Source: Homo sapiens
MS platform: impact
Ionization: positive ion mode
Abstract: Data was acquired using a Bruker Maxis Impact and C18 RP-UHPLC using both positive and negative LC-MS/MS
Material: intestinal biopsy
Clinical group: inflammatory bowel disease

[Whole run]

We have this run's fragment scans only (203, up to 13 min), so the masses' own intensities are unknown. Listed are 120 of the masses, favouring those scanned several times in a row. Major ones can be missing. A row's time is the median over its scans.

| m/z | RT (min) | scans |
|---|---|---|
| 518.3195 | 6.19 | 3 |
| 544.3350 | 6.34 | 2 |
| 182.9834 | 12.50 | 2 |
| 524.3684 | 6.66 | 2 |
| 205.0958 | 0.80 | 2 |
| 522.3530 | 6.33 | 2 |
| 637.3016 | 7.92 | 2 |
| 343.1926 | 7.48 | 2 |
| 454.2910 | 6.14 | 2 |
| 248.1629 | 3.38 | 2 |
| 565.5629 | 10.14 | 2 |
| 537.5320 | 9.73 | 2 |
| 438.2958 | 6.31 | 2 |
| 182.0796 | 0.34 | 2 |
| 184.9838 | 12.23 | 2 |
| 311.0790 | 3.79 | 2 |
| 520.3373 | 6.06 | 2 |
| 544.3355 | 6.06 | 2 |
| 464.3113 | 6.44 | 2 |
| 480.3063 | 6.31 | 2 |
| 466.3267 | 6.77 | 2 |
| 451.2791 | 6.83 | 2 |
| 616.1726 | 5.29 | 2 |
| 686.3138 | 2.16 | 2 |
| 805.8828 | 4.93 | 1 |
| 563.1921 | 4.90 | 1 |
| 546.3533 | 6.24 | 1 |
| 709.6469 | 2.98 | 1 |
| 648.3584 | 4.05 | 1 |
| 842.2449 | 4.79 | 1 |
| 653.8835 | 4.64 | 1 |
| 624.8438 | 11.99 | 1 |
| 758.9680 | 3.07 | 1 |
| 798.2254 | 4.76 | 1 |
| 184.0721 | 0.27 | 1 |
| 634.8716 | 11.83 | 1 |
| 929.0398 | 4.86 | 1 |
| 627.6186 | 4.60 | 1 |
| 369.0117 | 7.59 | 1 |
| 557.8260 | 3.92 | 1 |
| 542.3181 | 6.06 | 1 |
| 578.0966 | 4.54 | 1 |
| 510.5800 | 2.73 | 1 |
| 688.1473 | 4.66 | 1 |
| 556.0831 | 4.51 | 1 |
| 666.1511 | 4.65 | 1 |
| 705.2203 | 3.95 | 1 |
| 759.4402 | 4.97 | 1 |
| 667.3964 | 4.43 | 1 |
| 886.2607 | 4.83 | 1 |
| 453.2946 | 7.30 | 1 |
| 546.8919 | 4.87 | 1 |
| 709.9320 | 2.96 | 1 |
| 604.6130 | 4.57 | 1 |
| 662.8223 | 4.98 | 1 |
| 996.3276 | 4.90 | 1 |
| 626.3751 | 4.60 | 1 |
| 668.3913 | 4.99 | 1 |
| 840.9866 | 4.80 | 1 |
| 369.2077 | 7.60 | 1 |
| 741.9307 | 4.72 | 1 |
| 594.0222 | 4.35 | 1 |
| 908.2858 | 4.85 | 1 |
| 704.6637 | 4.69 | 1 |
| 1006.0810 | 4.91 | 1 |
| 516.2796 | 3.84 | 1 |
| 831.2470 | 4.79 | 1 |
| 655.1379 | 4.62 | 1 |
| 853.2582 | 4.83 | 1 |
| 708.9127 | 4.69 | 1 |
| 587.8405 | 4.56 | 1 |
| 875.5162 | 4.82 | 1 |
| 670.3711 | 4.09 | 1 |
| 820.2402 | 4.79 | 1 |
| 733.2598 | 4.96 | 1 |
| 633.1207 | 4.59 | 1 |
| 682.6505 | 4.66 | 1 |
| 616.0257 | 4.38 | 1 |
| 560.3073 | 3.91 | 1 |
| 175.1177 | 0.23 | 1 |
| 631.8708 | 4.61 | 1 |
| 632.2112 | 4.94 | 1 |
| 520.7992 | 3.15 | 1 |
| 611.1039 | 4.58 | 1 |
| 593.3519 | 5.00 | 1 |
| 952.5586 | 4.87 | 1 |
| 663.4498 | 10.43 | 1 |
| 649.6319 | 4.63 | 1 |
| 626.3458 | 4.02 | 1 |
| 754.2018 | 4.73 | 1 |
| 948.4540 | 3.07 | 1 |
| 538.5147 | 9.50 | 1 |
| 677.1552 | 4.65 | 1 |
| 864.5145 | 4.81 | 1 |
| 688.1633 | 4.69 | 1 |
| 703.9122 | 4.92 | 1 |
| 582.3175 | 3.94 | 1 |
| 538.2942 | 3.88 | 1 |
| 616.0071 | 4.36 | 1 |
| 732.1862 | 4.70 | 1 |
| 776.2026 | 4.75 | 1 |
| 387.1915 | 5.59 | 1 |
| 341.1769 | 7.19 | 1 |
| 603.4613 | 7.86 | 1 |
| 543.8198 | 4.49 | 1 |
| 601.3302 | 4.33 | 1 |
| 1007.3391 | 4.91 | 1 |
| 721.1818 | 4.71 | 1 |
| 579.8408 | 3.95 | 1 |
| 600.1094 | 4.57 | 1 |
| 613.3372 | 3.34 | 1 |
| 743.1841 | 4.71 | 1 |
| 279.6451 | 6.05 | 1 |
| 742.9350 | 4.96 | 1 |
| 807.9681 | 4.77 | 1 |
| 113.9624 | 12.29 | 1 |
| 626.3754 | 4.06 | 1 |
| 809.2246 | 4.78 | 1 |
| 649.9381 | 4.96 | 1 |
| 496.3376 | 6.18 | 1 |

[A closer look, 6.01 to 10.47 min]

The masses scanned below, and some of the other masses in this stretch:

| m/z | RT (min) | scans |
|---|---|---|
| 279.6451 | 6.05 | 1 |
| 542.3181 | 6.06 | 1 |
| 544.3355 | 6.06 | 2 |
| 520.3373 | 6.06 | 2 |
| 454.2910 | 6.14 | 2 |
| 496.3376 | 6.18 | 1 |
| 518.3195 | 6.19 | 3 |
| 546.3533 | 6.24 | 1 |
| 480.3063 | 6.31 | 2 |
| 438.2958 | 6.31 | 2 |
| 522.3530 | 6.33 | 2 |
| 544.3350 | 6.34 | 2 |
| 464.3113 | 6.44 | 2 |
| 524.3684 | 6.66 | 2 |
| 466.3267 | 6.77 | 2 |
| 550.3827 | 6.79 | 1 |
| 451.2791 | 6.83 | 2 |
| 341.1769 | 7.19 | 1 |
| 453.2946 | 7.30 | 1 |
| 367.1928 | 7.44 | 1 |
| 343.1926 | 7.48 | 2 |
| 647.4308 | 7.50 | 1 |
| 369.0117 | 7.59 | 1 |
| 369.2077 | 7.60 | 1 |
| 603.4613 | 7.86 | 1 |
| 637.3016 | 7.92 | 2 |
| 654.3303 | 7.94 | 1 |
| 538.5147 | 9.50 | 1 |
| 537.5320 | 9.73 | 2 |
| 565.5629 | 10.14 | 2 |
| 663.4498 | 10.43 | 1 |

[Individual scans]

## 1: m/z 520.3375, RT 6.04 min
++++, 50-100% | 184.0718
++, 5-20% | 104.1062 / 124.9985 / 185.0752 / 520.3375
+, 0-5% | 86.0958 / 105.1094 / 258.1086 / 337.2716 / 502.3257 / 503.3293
Fragments are those of a lysophosphatidylcholine. Mass fits LPC 18:2, C26H50NO7P, as [M+H]+.
Peak formulas, by exact mass: 520.3375 C26H51NO7P+ precursor; 184.0718 C5H15NO4P+; 124.9985 C2H6O4P+; 104.1062 C5H14NO+

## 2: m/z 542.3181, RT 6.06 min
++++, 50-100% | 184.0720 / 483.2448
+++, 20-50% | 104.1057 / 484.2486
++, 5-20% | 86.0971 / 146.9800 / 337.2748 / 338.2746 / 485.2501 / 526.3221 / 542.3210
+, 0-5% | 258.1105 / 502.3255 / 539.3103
Comes out with scan 1, and the two masses fit one molecule, C26H50NO7P, as [M+H]+ there and [M+Na]+ here. That would make the ion C26H50NNaO7P+.
Peak formulas, by exact mass: 542.3210 C26H50NNaO7P+ precursor; 502.3255 C26H49NO6P+ loss of HNaO; 483.2448 C23H41NaO7P+ loss of C3H9N; 337.2748 C24H35N+•; 258.1105 C15H16NO3+; 146.9800 C2H5NaO4P+; 104.1057 C5H14NO+

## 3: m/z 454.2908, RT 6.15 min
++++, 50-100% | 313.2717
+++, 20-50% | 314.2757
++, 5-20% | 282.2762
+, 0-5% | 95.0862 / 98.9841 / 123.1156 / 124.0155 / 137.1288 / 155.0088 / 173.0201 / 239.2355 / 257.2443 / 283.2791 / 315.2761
Fragments are those of a lysophosphatidylethanolamine. Mass fits LPE 16:0, C21H44NO7P, as [M+H]+.
Peak formulas, by exact mass: 313.2717 C19H37O3+; 282.2762 C18H36NO+; 239.2355 C16H31O+

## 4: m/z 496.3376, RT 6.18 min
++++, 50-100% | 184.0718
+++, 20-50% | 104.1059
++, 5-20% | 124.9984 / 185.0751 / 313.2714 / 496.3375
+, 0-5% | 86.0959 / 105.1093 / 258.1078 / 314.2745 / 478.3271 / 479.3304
Fragments are those of a lysophosphatidylcholine. Mass fits LPC 16:0, C24H50NO7P, as [M+H]+. Branching and the place of the chain on the backbone are not determined.
Peak formulas, by exact mass: 496.3375 C24H51NO7P+ precursor; 313.2714 C19H37O3+; 184.0718 C5H15NO4P+; 124.9984 C2H6O4P+; 104.1059 C5H14NO+; 86.0959 C5H12N+

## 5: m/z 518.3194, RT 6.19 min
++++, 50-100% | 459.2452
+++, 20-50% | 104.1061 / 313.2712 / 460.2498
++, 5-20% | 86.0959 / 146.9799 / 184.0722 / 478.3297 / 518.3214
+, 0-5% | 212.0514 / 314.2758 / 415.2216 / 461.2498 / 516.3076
Elutes with scan 4, and together they fit one molecule, C24H50NO7P, as [M+H]+ there and [M+Na]+ here. C24H50NO7P, [M+Na]+: LPC 16:0 or an isomer (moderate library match). Compound class: lysophosphatidylcholine.
Peak formulas, by exact mass: 518.3214 C24H50NNaO7P+ precursor; 459.2452 C21H41NaO7P+ loss of C3H9N; 313.2712 C19H37O3+; 146.9799 C2H5NaO4P+; 104.1061 C5H14NO+; 86.0959 C5H12N+

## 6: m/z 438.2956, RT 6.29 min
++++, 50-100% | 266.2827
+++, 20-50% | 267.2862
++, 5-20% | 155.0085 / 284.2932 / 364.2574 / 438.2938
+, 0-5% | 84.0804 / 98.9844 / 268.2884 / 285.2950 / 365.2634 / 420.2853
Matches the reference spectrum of LPE O-16:1: C21H44NO6P, ion [M+H]+.
Peak formulas, by exact mass: 438.2938 C21H45NO6P+ precursor; 420.2853 C21H43NO5P+ loss of H2O; 364.2574 C18H39NO4P+ loss of C3H6O2; 284.2932 C18H38NO+; 266.2827 C18H36N+; 155.0085 C3H8O5P+; 98.9844 H4O4P+; 84.0804 C5H10N+

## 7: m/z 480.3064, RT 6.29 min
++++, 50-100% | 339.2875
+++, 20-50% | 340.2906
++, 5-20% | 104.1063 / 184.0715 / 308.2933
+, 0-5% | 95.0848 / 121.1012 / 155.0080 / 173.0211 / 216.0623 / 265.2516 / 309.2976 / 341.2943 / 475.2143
Ion formula C23H47NO7P+; adduct and structure open. (p = 1.00).
Peak formulas, by exact mass: 339.2875 C21H39O3+; 308.2933 C20H38NO+; 184.0715 C5H15NO4P+; 104.1063 C5H14NO+

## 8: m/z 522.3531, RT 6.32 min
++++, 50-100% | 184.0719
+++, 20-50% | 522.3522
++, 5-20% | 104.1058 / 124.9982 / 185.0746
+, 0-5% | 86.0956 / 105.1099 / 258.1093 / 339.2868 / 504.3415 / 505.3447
[M+H]+ of LPC 18:1, C26H52NO7P (rule-based lipid annotation).
Peak formulas, by exact mass: 522.3522 C26H53NO7P+ precursor; 504.3415 C26H51NO6P+ loss of H2O; 339.2868 C21H39O3+; 184.0719 C5H15NO4P+; 124.9982 C2H6O4P+; 104.1058 C5H14NO+

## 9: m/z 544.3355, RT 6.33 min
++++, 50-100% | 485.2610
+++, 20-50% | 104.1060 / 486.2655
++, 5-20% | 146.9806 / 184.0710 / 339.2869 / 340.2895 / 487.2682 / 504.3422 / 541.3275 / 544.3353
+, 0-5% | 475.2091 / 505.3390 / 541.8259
Appears at about the same time as scan 8, and together they fit one molecule, C26H52NO7P, as [M+H]+ there and [M+Na]+ here. The ion is then C26H52NNaO7P+.
Peak formulas, by exact mass: 504.3422 C26H51NO6P+ loss of HNaO; 485.2610 C23H43NaO7P+ loss of C3H9N; 339.2869 C21H39O3+; 146.9806 C2H5NaO4P+; 104.1060 C5H14NO+

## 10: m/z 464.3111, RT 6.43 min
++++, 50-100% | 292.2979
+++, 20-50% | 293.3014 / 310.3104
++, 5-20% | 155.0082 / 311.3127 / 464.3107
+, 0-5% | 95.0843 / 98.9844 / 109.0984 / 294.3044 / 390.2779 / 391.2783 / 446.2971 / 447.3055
LPE O-18:2, C23H46NO6P, [M+H]+ (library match). (ether lysophosphatidylethanolamine).
Peak formulas, by exact mass: 464.3107 C23H47NO6P+ precursor; 292.2979 C20H38N+; 155.0082 C3H8O5P+

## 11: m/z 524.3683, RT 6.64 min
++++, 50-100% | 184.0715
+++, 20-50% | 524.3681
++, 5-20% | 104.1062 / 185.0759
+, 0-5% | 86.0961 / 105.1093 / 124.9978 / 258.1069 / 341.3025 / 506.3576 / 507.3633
Fragments are those of a lysophosphatidylcholine. Mass fits LPC 18:0, C26H54NO7P, as [M+H]+. Branching and the place of the chain on the backbone are not determined.
Peak formulas, by exact mass: 524.3681 C26H55NO7P+ precursor; 341.3025 C21H41O3+; 184.0715 C5H15NO4P+; 104.1062 C5H14NO+

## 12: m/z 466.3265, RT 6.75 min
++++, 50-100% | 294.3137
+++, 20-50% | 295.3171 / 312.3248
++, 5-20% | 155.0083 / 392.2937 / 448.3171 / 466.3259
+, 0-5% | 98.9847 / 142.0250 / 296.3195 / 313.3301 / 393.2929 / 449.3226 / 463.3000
Likely formula C23H48NO6P ([M+H]+, ion C23H49NO6P+). (p = 0.98). Likely class: Glycerophospholipids.
Peak formulas, by exact mass: 466.3259 C23H49NO6P+ precursor; 448.3171 C23H47NO5P+ loss of H2O; 312.3248 C20H42NO+; 294.3137 C20H40N+; 155.0083 C3H8O5P+
Candidates for C23H48NO6P [M+H]+, with the chance of each: CCCCCCCCC=CCCCCCCCCNCCOP(=O)(O)OCC(O)CO (in silico), p=0.09; none of these, p=0.91

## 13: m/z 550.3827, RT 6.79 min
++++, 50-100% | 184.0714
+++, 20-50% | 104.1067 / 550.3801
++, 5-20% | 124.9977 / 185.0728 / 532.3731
Lipid: LPC 20:1 (C28H56NO7P, [M+H]+).
Peak formulas, by exact mass: 550.3801 C28H57NO7P+ precursor; 532.3731 C28H55NO6P+ loss of H2O; 184.0714 C5H15NO4P+; 104.1067 C5H14NO+

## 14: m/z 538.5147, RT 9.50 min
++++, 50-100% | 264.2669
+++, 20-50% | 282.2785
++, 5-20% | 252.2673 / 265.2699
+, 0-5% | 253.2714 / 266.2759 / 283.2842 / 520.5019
Fragments are those of a ceramide. Mass fits Cer 18:1;O2/16:0, C34H67NO3, as [M+H]+.
Peak formulas, by exact mass: 264.2669 C18H34N+; 252.2673 C17H34N+

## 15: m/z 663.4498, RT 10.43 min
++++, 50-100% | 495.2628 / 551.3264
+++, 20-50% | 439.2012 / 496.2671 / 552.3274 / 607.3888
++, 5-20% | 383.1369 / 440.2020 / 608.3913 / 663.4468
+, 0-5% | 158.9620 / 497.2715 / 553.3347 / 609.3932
[M+H]+ of Tris(2,4-di-tert-butylphenyl)phosphate (C42H63O4P); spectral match. CC(C)(C)c1ccc(OP(=O)(Oc2ccc(C(C)(C)C)cc2C(C)(C)C)Oc2ccc(C(C)(C)C)cc2C(C)(C)C)c(C(C)(C)C)c1.
Peak formulas, by exact mass: 663.4468 C42H64O4P+ precursor; 607.3888 C38H56O4P+ loss of C4H8; 551.3264 C34H48O4P+; 495.2628 C30H40O4P+; 439.2012 C26H32O4P+; 383.1369 C22H24O4P+

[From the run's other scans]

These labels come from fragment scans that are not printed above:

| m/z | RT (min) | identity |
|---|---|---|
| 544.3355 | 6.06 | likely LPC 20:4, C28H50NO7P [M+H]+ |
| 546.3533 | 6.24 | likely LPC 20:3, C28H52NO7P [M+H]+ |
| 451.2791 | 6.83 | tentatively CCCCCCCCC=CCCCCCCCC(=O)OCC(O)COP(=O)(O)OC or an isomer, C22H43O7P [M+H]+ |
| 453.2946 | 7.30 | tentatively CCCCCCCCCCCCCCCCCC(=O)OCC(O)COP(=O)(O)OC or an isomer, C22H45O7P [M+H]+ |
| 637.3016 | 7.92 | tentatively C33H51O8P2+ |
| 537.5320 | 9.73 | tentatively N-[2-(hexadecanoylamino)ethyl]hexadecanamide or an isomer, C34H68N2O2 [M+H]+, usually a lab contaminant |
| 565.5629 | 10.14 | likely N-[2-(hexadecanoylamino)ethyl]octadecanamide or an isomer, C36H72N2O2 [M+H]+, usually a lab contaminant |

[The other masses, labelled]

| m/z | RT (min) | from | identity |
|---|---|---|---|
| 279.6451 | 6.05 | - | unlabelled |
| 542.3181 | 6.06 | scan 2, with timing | probably [M+Na]+ of the molecule that gives 520.3373 (LPC 18:2) |
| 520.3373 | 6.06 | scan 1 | LPC 18:2, C26H50NO7P [M+H]+ |
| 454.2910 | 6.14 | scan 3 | LPE 16:0, C21H44NO7P [M+H]+ |
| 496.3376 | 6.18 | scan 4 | LPC 16:0, C24H50NO7P [M+H]+ |
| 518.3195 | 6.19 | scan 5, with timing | probably [M+Na]+ of the molecule that gives 496.3376 (LPC 16:0) |
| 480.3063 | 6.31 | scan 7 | C23H47NO7P+ |
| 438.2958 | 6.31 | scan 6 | putatively LPE O-16:1, C21H44NO6P [M+H]+ |
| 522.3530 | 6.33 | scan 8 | LPC 18:1, C26H52NO7P [M+H]+ |
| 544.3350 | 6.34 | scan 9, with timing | probably [M+Na]+ of the molecule that gives 522.3530 (LPC 18:1) |
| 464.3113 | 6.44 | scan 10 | putatively LPE O-18:2, C23H46NO6P [M+H]+ |
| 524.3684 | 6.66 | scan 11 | LPC 18:0, C26H54NO7P [M+H]+ |
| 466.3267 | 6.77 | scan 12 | probably C23H48NO6P [M+H]+ |
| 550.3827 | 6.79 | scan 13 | LPC 20:1, C28H56NO7P [M+H]+ |
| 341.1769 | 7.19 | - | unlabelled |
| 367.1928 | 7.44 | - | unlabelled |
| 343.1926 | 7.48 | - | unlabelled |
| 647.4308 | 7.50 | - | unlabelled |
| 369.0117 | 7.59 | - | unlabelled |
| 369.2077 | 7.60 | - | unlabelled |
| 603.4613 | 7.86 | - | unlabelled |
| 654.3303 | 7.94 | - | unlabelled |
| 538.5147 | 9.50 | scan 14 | Cer 18:1;O2/16:0, C34H67NO3 [M+H]+ |
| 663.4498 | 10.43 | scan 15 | putatively Tris(2,4-di-tert-butylphenyl)phosphate, C42H63O4P [M+H]+, usually a lab contaminant |

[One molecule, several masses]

- At 6.06 min, 2 masses probably come from one molecule, LPC 18:2 (C26H50NO7P): 520.3373 [M+H]+ and 542.3181 [M+Na]+.
- At 6.18 min, 2 masses probably come from one molecule, LPC 16:0 (C24H50NO7P): 496.3376 [M+H]+ and 518.3195 [M+Na]+.
- At 6.33 min, 2 masses probably come from one molecule, LPC 18:1 (C26H52NO7P): 522.3530 [M+H]+ and 544.3350 [M+Na]+.